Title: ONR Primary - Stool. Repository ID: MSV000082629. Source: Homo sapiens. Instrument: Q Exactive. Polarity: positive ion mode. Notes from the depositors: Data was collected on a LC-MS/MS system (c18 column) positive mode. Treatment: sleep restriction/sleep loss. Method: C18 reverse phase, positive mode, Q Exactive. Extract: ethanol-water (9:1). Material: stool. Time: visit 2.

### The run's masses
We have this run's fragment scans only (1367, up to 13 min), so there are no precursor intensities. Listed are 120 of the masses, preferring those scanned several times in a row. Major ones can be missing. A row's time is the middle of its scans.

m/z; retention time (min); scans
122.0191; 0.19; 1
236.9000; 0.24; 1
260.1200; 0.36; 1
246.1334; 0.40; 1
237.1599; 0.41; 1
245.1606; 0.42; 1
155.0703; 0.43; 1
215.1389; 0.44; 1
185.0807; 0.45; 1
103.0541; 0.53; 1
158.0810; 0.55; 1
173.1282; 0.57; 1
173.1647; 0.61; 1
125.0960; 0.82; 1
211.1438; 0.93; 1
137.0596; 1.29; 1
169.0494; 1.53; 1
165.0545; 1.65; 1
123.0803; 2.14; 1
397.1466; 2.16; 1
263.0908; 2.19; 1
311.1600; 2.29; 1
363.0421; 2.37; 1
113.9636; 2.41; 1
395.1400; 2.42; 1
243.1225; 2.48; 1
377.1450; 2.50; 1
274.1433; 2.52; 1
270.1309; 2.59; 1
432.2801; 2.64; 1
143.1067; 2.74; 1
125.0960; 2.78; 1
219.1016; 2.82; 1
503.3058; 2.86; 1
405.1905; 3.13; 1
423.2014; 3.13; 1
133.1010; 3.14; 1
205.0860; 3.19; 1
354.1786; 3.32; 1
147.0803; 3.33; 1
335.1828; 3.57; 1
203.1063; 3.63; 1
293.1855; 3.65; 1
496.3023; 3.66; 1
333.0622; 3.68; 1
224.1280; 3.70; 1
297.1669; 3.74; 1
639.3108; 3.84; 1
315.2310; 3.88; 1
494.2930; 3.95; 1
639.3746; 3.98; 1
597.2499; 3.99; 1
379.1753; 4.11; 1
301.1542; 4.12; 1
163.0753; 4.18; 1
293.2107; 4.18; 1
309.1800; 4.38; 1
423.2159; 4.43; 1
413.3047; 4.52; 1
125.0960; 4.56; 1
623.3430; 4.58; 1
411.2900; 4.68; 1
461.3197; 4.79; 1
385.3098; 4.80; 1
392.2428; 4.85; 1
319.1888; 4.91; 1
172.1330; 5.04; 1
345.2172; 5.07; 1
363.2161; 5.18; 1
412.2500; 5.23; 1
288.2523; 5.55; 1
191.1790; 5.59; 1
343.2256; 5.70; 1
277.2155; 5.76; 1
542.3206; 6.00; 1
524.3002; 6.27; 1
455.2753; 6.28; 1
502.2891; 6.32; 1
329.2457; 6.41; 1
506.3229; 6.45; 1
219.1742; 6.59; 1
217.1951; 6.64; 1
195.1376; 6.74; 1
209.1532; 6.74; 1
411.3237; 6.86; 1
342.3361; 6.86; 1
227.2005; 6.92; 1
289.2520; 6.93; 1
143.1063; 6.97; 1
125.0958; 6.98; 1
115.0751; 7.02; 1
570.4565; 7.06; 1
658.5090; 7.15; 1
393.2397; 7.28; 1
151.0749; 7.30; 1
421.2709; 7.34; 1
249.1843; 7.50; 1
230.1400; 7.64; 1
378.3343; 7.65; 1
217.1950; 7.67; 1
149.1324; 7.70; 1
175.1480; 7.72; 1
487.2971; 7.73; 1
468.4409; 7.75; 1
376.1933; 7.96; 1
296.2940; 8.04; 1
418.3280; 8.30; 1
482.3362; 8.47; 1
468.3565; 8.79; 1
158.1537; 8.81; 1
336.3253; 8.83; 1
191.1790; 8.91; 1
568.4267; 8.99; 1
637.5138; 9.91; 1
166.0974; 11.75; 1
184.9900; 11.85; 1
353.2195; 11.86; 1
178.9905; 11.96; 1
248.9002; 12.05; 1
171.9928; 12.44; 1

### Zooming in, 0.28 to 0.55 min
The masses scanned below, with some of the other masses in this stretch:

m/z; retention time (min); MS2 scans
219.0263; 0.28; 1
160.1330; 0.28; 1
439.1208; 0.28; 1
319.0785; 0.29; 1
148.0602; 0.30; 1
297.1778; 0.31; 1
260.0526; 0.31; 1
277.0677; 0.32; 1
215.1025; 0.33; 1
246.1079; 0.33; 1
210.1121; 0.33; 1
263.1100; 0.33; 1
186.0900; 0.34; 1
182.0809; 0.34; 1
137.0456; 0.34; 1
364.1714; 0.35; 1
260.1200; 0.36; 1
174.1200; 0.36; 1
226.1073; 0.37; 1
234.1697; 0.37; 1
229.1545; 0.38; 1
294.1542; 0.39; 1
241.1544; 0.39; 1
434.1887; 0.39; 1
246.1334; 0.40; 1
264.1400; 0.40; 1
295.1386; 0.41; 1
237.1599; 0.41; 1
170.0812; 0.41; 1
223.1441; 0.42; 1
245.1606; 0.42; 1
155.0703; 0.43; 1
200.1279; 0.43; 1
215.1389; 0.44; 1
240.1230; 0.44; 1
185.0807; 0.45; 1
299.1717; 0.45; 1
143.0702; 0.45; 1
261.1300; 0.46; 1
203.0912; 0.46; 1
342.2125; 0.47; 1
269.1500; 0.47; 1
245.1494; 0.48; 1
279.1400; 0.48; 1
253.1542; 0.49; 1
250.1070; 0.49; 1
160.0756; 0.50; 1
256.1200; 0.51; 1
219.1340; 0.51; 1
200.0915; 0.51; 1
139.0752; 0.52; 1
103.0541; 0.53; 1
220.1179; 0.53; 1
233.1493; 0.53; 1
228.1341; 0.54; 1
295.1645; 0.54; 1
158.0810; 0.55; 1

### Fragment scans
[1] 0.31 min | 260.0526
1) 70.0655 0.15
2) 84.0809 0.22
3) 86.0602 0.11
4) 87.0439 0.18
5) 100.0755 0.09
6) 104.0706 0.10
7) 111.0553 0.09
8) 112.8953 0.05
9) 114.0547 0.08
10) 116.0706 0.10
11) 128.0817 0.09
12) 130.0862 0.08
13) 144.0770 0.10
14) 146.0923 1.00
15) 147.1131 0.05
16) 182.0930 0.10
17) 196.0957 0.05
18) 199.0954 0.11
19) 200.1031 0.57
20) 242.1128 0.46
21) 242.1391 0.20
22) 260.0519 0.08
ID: Best ion formula, uncertain: C11H11NNaO5+. This ion alone may not settle the call.

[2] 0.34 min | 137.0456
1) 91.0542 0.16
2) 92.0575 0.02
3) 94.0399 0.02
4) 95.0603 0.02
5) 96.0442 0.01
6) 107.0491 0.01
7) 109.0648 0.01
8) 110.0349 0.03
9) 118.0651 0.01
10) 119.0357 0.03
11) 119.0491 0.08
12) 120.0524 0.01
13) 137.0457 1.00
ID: Composition C5H5N4O+; not identified further.

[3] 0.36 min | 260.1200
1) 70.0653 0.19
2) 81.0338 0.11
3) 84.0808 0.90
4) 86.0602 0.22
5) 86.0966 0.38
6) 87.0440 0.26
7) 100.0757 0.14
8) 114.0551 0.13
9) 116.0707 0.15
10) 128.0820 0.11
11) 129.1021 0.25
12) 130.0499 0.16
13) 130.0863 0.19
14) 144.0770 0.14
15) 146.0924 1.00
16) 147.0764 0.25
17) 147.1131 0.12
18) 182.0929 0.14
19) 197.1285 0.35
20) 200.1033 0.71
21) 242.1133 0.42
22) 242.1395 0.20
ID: Fragments with one fitting formula: 147.1131 C6H15N2O2+, 147.0764 C5H11N2O3+, 146.0924 C5H12N3O2+, 130.0863 C6H12NO2+, 129.1021 C6H13N2O+, 116.0707 C5H10NO2+, 100.0757 C5H10NO+, 87.0440 C4H7O2+, 86.0602 C4H8NO+, 70.0653 C4H8N+. Commonly read as 70.0653 (proline immonium), though other structures fit.

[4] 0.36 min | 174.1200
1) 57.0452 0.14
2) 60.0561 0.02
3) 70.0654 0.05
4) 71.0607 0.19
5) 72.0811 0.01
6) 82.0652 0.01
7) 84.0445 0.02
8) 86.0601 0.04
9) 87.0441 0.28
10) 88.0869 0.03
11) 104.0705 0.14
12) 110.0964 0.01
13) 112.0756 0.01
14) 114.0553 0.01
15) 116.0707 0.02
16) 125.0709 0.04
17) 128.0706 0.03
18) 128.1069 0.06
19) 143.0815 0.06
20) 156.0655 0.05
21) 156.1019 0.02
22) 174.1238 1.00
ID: Not annotated.

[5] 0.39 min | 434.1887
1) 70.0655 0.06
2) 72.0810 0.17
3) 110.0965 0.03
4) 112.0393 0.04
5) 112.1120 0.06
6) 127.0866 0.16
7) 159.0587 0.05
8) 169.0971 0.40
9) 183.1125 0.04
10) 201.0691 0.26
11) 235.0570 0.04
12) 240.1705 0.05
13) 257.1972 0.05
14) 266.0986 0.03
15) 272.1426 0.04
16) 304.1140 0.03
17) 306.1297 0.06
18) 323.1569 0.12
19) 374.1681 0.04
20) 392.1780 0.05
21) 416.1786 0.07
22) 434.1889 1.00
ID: Likely formula C17H31N5O4S2 ([M+H]+, ion C17H32N5O4S2+). Class: Carboxylic acids and derivatives.
Assigned peaks:
- 70.0655 = C4H8N+
- 72.0810 = C4H10N+
- 110.0965 = C7H12N+
- 112.0393 = C5H6NO2+
- 112.1120 = C7H14N+
- 127.0866 = C6H11N2O+
- 159.0587 = C6H11N2OS+
- 169.0971 = C8H13N2O2+
- 183.1125 = C9H15N2O2+
- 240.1705 = C12H22N3O2+
- 257.1972 = C12H25N4O2+
- 266.0986 = C9H20N3O2S2+
- 272.1426 = C12H22N3O2S+
- 304.1140 = C12H22N3O2S2+
- 306.1297 = C12H24N3O2S2+
- 323.1569 = C12H27N4O2S2+
- 374.1681 = C15H28N5O2S2+ (loss of C2H4O2)
- 392.1780 = C15H30N5O3S2+ (loss of C2H2O)
- 416.1786 = C17H30N5O3S2+ (loss of H2O)
- 434.1889 = precursor

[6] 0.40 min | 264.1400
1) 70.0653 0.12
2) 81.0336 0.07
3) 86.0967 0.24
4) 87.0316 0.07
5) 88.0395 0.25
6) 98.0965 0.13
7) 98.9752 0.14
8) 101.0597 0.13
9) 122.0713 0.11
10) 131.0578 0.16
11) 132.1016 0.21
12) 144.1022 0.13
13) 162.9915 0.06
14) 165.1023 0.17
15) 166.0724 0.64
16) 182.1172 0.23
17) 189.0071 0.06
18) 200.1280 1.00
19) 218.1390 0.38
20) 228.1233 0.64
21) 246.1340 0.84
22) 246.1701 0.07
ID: Fragments with one fitting formula: 98.0965 C6H12N+, 86.0967 C5H12N+, 81.0336 C5H5O+, 70.0653 C4H8N+. Commonly read as 86.0967 (leucine or isoleucine immonium), though other structures fit.

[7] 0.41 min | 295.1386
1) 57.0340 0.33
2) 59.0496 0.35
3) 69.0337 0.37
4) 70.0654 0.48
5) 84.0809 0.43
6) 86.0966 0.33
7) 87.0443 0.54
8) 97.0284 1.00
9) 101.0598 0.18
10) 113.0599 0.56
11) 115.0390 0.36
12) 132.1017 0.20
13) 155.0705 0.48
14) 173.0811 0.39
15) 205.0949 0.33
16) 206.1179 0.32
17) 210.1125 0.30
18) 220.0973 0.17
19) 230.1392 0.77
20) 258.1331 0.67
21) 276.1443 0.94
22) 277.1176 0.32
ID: Fragments with one fitting formula: 132.1017 C6H14NO2+, 115.0390 C5H7O3+, 113.0599 C6H9O2+, 101.0598 C5H9O2+, 87.0443 C4H7O2+, 86.0966 C5H12N+, 84.0809 C5H10N+, 70.0654 C4H8N+, 69.0337 C4H5O+, 59.0496 C3H7O+, 57.0340 C3H5O+. Commonly read as 86.0966 (leucine or isoleucine immonium), 84.0809 (lysine or pipecolate immonium), 70.0654 (proline immonium), though other structures fit.

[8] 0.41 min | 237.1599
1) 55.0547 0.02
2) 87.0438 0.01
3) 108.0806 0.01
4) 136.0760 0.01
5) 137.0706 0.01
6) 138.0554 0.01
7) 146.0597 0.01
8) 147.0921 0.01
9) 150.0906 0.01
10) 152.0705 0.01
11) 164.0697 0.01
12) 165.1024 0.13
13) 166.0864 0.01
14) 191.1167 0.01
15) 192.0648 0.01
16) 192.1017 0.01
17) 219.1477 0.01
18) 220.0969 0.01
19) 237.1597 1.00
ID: Composition C13H21N2O2+; not identified further. A better scan would help confirm this.
Assigned peaks:
- 55.0547 = C4H7+
- 87.0438 = C4H7O2+
- 108.0806 = C7H10N+
- 136.0760 = C8H10NO+
- 137.0706 = C7H9N2O+
- 138.0554 = C7H8NO2+ (loss of C6H13N)
- 147.0921 = C9H11N2+ (loss of C4H10O2)
- 150.0906 = C9H12NO+ (loss of C4H9NO)
- 152.0705 = C8H10NO2+ (loss of C5H11N)
- 164.0697 = C9H10NO2+ (loss of C4H11N)
- 165.1024 = C9H13N2O+ (loss of C4H8O)
- 166.0864 = C9H12NO2+ (loss of C4H9N)
- 192.1017 = C11H14NO2+ (loss of C2H7N)
- 237.1597 = precursor

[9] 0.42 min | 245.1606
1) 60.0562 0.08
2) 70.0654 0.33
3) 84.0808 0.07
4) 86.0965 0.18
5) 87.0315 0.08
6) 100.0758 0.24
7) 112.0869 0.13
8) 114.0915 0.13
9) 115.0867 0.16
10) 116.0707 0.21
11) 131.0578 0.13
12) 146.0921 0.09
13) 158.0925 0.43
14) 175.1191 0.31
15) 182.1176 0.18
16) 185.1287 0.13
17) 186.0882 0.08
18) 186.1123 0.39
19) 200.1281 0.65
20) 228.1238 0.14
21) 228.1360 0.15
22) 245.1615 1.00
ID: [M+H]+ of C10H20N4O3; a weak lead is C4:0 N-Acyl Arginine, CCCC(=O)NC(CCCNC(=N)N)C(=O)O or something close to it. This structure is predicted, not taken from a compound database. Class: Carboxylic acids and derivatives.
Assigned peaks:
- 70.0654 = C4H8N+
- 84.0808 = C5H10N+
- 86.0965 = C5H12N+
- 100.0758 = C5H10NO+
- 112.0869 = C5H10N3+
- 114.0915 = C6H12NO+
- 115.0867 = C5H11N2O+
- 116.0707 = C5H10NO2+
- 146.0921 = C5H12N3O2+ (loss of C5H9NO)
- 158.0925 = C6H12N3O2+ (loss of C4H9NO)
- 175.1191 = C6H15N4O2+ (loss of C4H6O)
- 185.1287 = C9H17N2O2+ (loss of CH4N2O)
- 186.0882 = C7H12N3O3+ (loss of C3H9N)
- 186.1123 = C9H16NO3+ (loss of CH5N3)
- 245.1615 = precursor

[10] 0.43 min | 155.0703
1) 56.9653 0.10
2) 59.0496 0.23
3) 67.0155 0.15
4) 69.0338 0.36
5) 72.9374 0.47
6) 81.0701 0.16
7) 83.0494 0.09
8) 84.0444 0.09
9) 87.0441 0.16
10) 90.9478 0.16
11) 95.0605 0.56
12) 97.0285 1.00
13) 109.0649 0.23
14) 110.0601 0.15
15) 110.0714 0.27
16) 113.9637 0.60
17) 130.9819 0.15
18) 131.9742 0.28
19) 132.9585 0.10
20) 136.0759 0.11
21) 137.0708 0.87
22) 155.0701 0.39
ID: Best ion formula, uncertain: C8H11O3+.

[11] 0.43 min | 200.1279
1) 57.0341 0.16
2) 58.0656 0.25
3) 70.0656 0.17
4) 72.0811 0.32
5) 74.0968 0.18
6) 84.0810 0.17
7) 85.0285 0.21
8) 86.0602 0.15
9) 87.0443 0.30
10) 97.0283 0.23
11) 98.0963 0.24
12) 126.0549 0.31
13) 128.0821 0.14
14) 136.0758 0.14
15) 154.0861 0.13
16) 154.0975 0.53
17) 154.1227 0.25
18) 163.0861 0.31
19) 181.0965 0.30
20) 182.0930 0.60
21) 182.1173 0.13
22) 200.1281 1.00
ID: Likely formula C10H17NO3 ([M+H]+, ion C10H18NO3+).
Assigned peaks:
- 57.0341 = C3H5O+
- 58.0656 = C3H8N+
- 70.0656 = C4H8N+
- 72.0811 = C4H10N+
- 74.0968 = C4H12N+
- 84.0810 = C5H10N+
- 85.0285 = C4H5O2+
- 86.0602 = C4H8NO+
- 87.0443 = C4H7O2+
- 97.0283 = C5H5O2+
- 98.0963 = C6H12N+
- 126.0549 = C6H8NO2+ (loss of C4H10O)
- 136.0758 = C8H10NO+
- 154.0861 = C8H12NO2+ (loss of C2H6O)
- 154.1227 = C9H16NO+ (loss of CH2O2)
- 182.0930 = C10H14O3+•
- 182.1173 = C10H16NO2+ (loss of H2O)
- 200.1281 = precursor

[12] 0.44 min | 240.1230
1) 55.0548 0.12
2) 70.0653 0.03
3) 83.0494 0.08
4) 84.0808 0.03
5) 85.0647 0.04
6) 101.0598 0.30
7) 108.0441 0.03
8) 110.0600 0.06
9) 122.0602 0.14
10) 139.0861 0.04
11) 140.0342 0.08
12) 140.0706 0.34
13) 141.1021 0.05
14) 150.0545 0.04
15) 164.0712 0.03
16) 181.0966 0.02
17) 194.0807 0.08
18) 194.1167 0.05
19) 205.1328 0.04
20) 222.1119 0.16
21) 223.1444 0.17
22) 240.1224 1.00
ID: Composition C12H18NO4+; not identified further. A better scan would help confirm this.
Assigned peaks:
- 55.0548 = C4H7+
- 70.0653 = C4H8N+
- 83.0494 = C5H7O+
- 84.0808 = C5H10N+
- 85.0647 = C5H9O+
- 101.0598 = C5H9O2+
- 108.0441 = C6H6NO+
- 110.0600 = C6H8NO+
- 122.0602 = C7H8NO+
- 140.0342 = C6H6NO3+
- 140.0706 = C7H10NO2+
- 150.0545 = C8H8NO2+ (loss of C4H10O2)
- 164.0712 = C9H10NO2+ (loss of C3H8O2)
- 194.0807 = C10H12NO3+ (loss of C2H6O)
- 194.1167 = C11H16NO2+ (loss of CH2O2)
- 222.1119 = C12H16NO3+ (loss of H2O)
- 240.1224 = precursor

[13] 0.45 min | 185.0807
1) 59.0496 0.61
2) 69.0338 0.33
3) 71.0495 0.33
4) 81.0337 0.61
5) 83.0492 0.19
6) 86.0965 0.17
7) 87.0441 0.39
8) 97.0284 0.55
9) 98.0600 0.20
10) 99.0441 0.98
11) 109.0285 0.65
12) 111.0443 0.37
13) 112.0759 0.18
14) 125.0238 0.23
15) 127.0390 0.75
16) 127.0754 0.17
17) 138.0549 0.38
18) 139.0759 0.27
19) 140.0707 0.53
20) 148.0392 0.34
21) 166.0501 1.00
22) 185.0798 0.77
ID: Losses from the precursor: CH2O2 to 139.0759. Fragments with one fitting formula: 140.0707 C7H10NO2+, 139.0759 C8H11O2+, 138.0549 C7H8NO2+, 127.0754 C7H11O2+, 127.0390 C6H7O3+, 125.0238 C6H5O3+, 112.0759 C6H10NO+, 111.0443 C6H7O2+, 109.0285 C6H5O2+, 99.0441 C5H7O2+, 97.0284 C5H5O2+, 87.0441 C4H7O2+, 83.0492 C5H7O+, 81.0337 C5H5O+, 71.0495 C4H7O+, 69.0338 C4H5O+, 59.0496 C3H7O+.

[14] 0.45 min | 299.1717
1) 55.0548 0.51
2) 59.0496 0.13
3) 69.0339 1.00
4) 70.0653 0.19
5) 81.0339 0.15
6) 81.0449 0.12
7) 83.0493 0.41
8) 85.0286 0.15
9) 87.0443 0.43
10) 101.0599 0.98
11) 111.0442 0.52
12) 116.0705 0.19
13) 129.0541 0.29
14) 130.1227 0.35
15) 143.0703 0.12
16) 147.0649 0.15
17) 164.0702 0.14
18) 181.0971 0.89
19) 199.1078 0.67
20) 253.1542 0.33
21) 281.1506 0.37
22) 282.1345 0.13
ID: Best ion formula, uncertain: C13H23N4O4+. A better scan would help confirm this.
Assigned peaks:
- 55.0548 = C4H7+
- 59.0496 = C3H7O+
- 69.0339 = C4H5O+
- 70.0653 = C4H8N+
- 81.0339 = C5H5O+
- 81.0449 = C4H5N2+
- 83.0493 = C5H7O+
- 85.0286 = C4H5O2+
- 87.0443 = C4H7O2+
- 101.0599 = C5H9O2+
- 111.0442 = C6H7O2+
- 116.0705 = C5H10NO2+
- 129.0541 = C6H9O3+
- 130.1227 = C7H16NO+
- 143.0703 = C7H11O3+
- 147.0649 = C6H11O4+
- 164.0702 = C9H10NO2+
- 181.0971 = C9H13N2O2+
- 199.1078 = C9H15N2O3+

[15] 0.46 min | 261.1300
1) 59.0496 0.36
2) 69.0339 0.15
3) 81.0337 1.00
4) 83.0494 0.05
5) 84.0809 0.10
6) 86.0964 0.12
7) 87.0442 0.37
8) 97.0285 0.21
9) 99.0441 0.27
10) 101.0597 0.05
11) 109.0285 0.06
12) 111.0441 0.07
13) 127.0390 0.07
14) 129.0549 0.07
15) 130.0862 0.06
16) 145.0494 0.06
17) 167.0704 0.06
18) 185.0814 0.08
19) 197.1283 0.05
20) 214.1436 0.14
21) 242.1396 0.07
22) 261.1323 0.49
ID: Fragments with one fitting formula: 83.0494 C5H7O+, 81.0337 C5H5O+, 69.0339 C4H5O+, 59.0496 C3H7O+.

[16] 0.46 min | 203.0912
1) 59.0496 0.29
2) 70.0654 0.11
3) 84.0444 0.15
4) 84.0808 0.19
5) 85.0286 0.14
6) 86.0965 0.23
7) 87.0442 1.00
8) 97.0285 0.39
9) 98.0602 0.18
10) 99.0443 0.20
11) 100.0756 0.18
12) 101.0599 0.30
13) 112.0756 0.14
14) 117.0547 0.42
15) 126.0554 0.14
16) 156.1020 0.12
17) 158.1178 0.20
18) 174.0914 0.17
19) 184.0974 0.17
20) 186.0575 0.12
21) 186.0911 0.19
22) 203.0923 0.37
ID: Fragments with one fitting formula: 126.0554 C6H8NO2+, 117.0547 C5H9O3+, 112.0756 C6H10NO+, 101.0599 C5H9O2+, 100.0756 C5H10NO+, 99.0443 C5H7O2+, 98.0602 C5H8NO+, 97.0285 C5H5O2+, 87.0442 C4H7O2+, 85.0286 C4H5O2+, 84.0808 C5H10N+, 84.0444 C4H6NO+, 70.0654 C4H8N+, 59.0496 C3H7O+. Commonly read as 84.0808 (lysine or pipecolate immonium), though other structures fit.

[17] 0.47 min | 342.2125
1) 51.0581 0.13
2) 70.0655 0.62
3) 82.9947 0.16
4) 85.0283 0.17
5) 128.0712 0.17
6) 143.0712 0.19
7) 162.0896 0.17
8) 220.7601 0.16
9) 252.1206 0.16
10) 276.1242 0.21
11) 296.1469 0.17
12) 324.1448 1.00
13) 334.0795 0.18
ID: Fragments with one fitting formula: 128.0712 C6H10NO2+, 85.0283 C4H5O2+, 70.0655 C4H8N+. Commonly read as 70.0655 (proline immonium), though other structures fit.

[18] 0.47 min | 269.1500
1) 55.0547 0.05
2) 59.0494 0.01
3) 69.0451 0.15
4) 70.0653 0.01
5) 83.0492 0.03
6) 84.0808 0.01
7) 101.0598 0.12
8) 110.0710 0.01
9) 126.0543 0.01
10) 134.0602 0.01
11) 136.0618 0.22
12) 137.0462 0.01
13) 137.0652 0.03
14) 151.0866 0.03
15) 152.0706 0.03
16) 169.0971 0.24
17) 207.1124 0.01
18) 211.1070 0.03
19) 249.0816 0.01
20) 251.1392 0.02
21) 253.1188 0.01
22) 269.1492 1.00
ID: Best ion formula, uncertain: C13H21N2O4+. This ion alone may not settle the call.
Assigned peaks:
- 55.0547 = C4H7+
- 59.0494 = C3H7O+
- 69.0451 = C3H5N2+
- 70.0653 = C4H8N+
- 83.0492 = C5H7O+
- 101.0598 = C5H9O2+
- 134.0602 = C8H8NO+
- 151.0866 = C8H11N2O+
- 152.0706 = C8H10NO2+
- 169.0971 = C8H13N2O2+
- 207.1124 = C11H15N2O2+ (loss of C2H6O2)
- 211.1070 = C10H15N2O3+ (loss of C3H6O)
- 251.1392 = C13H19N2O3+ (loss of H2O)
- 269.1492 = precursor

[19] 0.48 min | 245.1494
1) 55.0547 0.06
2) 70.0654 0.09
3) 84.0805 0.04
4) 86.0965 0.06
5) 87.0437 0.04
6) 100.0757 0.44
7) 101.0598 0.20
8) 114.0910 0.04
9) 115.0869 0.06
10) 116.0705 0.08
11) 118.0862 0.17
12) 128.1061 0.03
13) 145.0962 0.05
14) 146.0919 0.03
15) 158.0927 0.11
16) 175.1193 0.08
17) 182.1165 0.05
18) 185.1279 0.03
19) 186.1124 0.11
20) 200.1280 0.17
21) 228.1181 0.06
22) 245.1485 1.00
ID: Composition C11H21N2O4+; not identified further. Class: Carboxylic acids and derivatives.
Assigned peaks:
- 55.0547 = C4H7+
- 70.0654 = C4H8N+
- 84.0805 = C5H10N+
- 86.0965 = C5H12N+
- 87.0437 = C4H7O2+
- 100.0757 = C5H10NO+
- 101.0598 = C5H9O2+
- 114.0910 = C6H12NO+
- 115.0869 = C5H11N2O+
- 116.0705 = C5H10NO2+
- 118.0862 = C5H12NO2+
- 128.1061 = C7H14NO+
- 145.0962 = C6H13N2O2+
- 185.1279 = C9H17N2O2+ (loss of C2H4O2)
- 186.1124 = C9H16NO3+ (loss of C2H5NO)
- 200.1280 = C10H18NO3+ (loss of CH3NO)
- 245.1485 = precursor

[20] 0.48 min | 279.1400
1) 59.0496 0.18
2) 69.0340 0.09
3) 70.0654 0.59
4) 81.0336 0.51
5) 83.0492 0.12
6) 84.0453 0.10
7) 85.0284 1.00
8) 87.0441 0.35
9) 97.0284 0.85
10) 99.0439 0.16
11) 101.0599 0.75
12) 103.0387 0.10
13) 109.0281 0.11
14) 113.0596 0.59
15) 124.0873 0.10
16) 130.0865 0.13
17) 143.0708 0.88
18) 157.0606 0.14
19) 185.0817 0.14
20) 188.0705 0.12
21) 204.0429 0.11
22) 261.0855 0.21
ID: Fragments with one fitting formula: 113.0596 C6H9O2+, 109.0281 C6H5O2+, 101.0599 C5H9O2+, 99.0439 C5H7O2+, 97.0284 C5H5O2+, 87.0441 C4H7O2+, 85.0284 C4H5O2+, 83.0492 C5H7O+, 81.0336 C5H5O+, 70.0654 C4H8N+, 69.0340 C4H5O+, 59.0496 C3H7O+. Commonly read as 70.0654 (proline immonium), though other structures fit.

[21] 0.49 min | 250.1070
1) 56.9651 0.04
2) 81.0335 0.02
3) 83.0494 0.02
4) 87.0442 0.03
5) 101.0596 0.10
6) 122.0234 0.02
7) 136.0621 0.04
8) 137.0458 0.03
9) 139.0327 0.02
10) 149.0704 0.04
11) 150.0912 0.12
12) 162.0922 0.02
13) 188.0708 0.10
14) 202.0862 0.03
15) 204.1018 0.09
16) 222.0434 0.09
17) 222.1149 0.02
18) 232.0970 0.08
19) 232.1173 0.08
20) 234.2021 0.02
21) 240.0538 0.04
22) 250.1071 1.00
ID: Likely formula C13H15NO4 ([M+H]+, ion C13H16NO4+).
Assigned peaks:
- 81.0335 = C5H5O+
- 83.0494 = C5H7O+
- 87.0442 = C4H7O2+
- 101.0596 = C5H9O2+
- 122.0234 = C6H4NO2+
- 150.0912 = C9H12NO+
- 162.0922 = C10H12NO+ (loss of C3H4O3)
- 188.0708 = C11H10NO2+ (loss of C2H6O2)
- 202.0862 = C12H12NO2+ (loss of CH4O2)
- 204.1018 = C12H14NO2+ (loss of CH2O2)
- 232.0970 = C13H14NO3+ (loss of H2O)
- 250.1071 = precursor

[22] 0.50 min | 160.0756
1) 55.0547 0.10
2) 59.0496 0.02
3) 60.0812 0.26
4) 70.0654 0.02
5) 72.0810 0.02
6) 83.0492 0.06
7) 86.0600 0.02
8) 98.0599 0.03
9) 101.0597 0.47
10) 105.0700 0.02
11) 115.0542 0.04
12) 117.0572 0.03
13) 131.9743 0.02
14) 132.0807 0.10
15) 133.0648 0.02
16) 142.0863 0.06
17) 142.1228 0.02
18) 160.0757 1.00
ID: Likely formula C10H9NO ([M+H]+, ion C10H10NO+).

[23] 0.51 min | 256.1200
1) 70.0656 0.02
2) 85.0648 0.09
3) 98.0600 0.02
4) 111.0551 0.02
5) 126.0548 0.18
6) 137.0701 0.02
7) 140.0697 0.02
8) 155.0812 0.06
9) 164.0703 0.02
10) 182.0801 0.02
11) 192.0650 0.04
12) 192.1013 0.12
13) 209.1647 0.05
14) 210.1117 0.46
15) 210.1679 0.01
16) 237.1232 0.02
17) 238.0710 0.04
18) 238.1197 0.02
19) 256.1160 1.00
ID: Fragments with one fitting formula: 85.0648 C5H9O+.

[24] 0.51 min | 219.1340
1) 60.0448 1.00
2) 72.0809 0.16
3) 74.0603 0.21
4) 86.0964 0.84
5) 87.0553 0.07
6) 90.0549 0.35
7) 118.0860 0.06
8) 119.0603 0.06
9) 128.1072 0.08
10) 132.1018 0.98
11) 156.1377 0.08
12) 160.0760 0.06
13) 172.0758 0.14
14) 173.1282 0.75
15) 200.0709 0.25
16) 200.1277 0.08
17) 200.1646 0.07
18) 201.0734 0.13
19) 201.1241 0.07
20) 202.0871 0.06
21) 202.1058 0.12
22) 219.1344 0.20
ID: Level 3: C9H18N2O4 | [M+H]+ | Serylleucine or isomer | CC(C)CC(NC(=O)C(N)CO)C(=O)O The spectrum does not separate it from Ser-Ile (CCC(C)C(NC(=O)C(N)CO)C(=O)O).
Assigned peaks:
- 60.0448 = C2H6NO+
- 72.0809 = C4H10N+
- 86.0964 = C5H12N+
- 87.0553 = C3H7N2O+
- 90.0549 = C3H8NO2+
- 128.1072 = C7H14NO+ (loss of C2H5NO3)
- 132.1018 = C6H14NO2+ (loss of C3H5NO2)
- 173.1282 = C8H17N2O2+ (loss of CH2O2)
- 201.1241 = C9H17N2O3+ (loss of H2O)
- 219.1344 = precursor

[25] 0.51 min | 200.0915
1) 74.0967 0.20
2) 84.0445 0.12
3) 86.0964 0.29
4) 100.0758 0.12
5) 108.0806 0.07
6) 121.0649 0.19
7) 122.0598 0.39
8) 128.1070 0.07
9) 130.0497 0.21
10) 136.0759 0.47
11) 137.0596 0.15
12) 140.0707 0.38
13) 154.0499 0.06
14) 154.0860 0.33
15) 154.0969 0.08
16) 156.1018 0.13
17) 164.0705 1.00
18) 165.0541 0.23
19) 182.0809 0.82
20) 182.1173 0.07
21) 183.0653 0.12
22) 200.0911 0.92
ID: Likely formula C9H13NO4 ([M+H]+, ion C9H14NO4+).
Assigned peaks:
- 84.0445 = C4H6NO+
- 86.0964 = C5H12N+
- 100.0758 = C5H10NO+
- 108.0806 = C7H10N+ (loss of C2H4O4)
- 121.0649 = C8H9O+ (loss of CH5NO3)
- 122.0598 = C7H8NO+ (loss of C2H6O3)
- 128.1070 = C7H14NO+ (loss of C2O3)
- 130.0497 = C5H8NO3+ (loss of C4H6O)
- 136.0759 = C8H10NO+ (loss of CH2O2 + H2O)
- 137.0596 = C8H9O2+ (loss of CH5NO2)
- 140.0707 = C7H10NO2+ (loss of C2H4O2)
- 154.0499 = C7H8NO3+ (loss of C2H6O)
- 154.0860 = C8H12NO2+ (loss of CH2O2)
- 156.1018 = C8H14NO2+ (loss of CO2)
- 164.0705 = C9H10NO2+ (loss of 2 H2O)
- 165.0541 = C9H9O3+ (loss of H2O + NH3)
- 182.0809 = C9H12NO3+ (loss of H2O)
- 183.0653 = C9H11O4+ (loss of NH3)
- 200.0911 = precursor

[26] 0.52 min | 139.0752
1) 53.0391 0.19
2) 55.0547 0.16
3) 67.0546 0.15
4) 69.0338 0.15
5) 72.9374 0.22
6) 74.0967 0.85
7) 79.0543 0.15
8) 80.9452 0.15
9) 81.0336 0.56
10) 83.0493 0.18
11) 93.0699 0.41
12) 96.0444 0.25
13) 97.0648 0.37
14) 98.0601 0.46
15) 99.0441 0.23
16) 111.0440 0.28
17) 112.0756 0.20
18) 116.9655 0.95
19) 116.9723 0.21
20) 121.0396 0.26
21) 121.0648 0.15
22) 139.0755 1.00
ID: Composition C8H11O2+; not identified further. A better scan would help confirm this.

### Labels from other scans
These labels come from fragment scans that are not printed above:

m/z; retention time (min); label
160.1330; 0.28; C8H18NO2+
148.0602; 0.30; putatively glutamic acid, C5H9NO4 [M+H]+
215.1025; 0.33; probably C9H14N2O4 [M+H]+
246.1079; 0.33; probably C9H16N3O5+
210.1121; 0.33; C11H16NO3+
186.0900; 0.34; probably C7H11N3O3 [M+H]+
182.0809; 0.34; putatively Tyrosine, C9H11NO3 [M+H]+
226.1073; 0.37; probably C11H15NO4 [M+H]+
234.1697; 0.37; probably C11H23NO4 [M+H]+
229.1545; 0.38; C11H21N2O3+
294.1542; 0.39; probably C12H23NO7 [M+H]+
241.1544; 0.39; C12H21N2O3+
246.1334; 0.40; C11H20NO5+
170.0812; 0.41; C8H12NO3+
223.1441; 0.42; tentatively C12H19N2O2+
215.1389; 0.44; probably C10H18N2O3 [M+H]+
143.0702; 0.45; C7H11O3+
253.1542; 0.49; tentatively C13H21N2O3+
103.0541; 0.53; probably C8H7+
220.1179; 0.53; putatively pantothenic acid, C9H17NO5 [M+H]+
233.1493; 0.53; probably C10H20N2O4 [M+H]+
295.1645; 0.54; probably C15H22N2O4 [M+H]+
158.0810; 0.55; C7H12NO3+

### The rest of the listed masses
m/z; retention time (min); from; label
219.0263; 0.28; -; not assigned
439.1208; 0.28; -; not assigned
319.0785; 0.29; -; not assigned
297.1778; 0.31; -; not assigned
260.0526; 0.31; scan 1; tentatively C11H11NNaO5+
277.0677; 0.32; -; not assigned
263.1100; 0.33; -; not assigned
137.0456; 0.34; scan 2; probably C5H5N4O+
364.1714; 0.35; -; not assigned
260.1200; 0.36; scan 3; not assigned
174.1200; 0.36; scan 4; not assigned
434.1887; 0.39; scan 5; probably C17H31N5O4S2 [M+H]+
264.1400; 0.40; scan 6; not assigned
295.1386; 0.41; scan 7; not assigned
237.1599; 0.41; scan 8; probably C13H21N2O2+
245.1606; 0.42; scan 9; tentatively C4:0 N-Acyl Arginine or an isomer, C10H20N4O3 [M+H]+
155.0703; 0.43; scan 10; tentatively C8H11O3+
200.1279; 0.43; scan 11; probably C10H17NO3 [M+H]+
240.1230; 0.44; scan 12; probably C12H18NO4+
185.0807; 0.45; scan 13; not assigned
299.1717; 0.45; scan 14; tentatively C13H23N4O4+
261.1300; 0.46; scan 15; not assigned
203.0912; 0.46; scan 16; not assigned
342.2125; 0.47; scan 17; not assigned
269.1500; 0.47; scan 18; tentatively C13H21N2O4+
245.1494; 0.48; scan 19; C11H21N2O4+
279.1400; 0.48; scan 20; not assigned
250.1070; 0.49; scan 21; probably C13H15NO4 [M+H]+
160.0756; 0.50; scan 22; probably C10H9NO [M+H]+
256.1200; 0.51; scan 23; not assigned
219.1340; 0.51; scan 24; tentatively Serylleucine or an isomer, C9H18N2O4 [M+H]+
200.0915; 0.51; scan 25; probably C9H13NO4 [M+H]+
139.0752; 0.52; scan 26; probably C8H11O2+
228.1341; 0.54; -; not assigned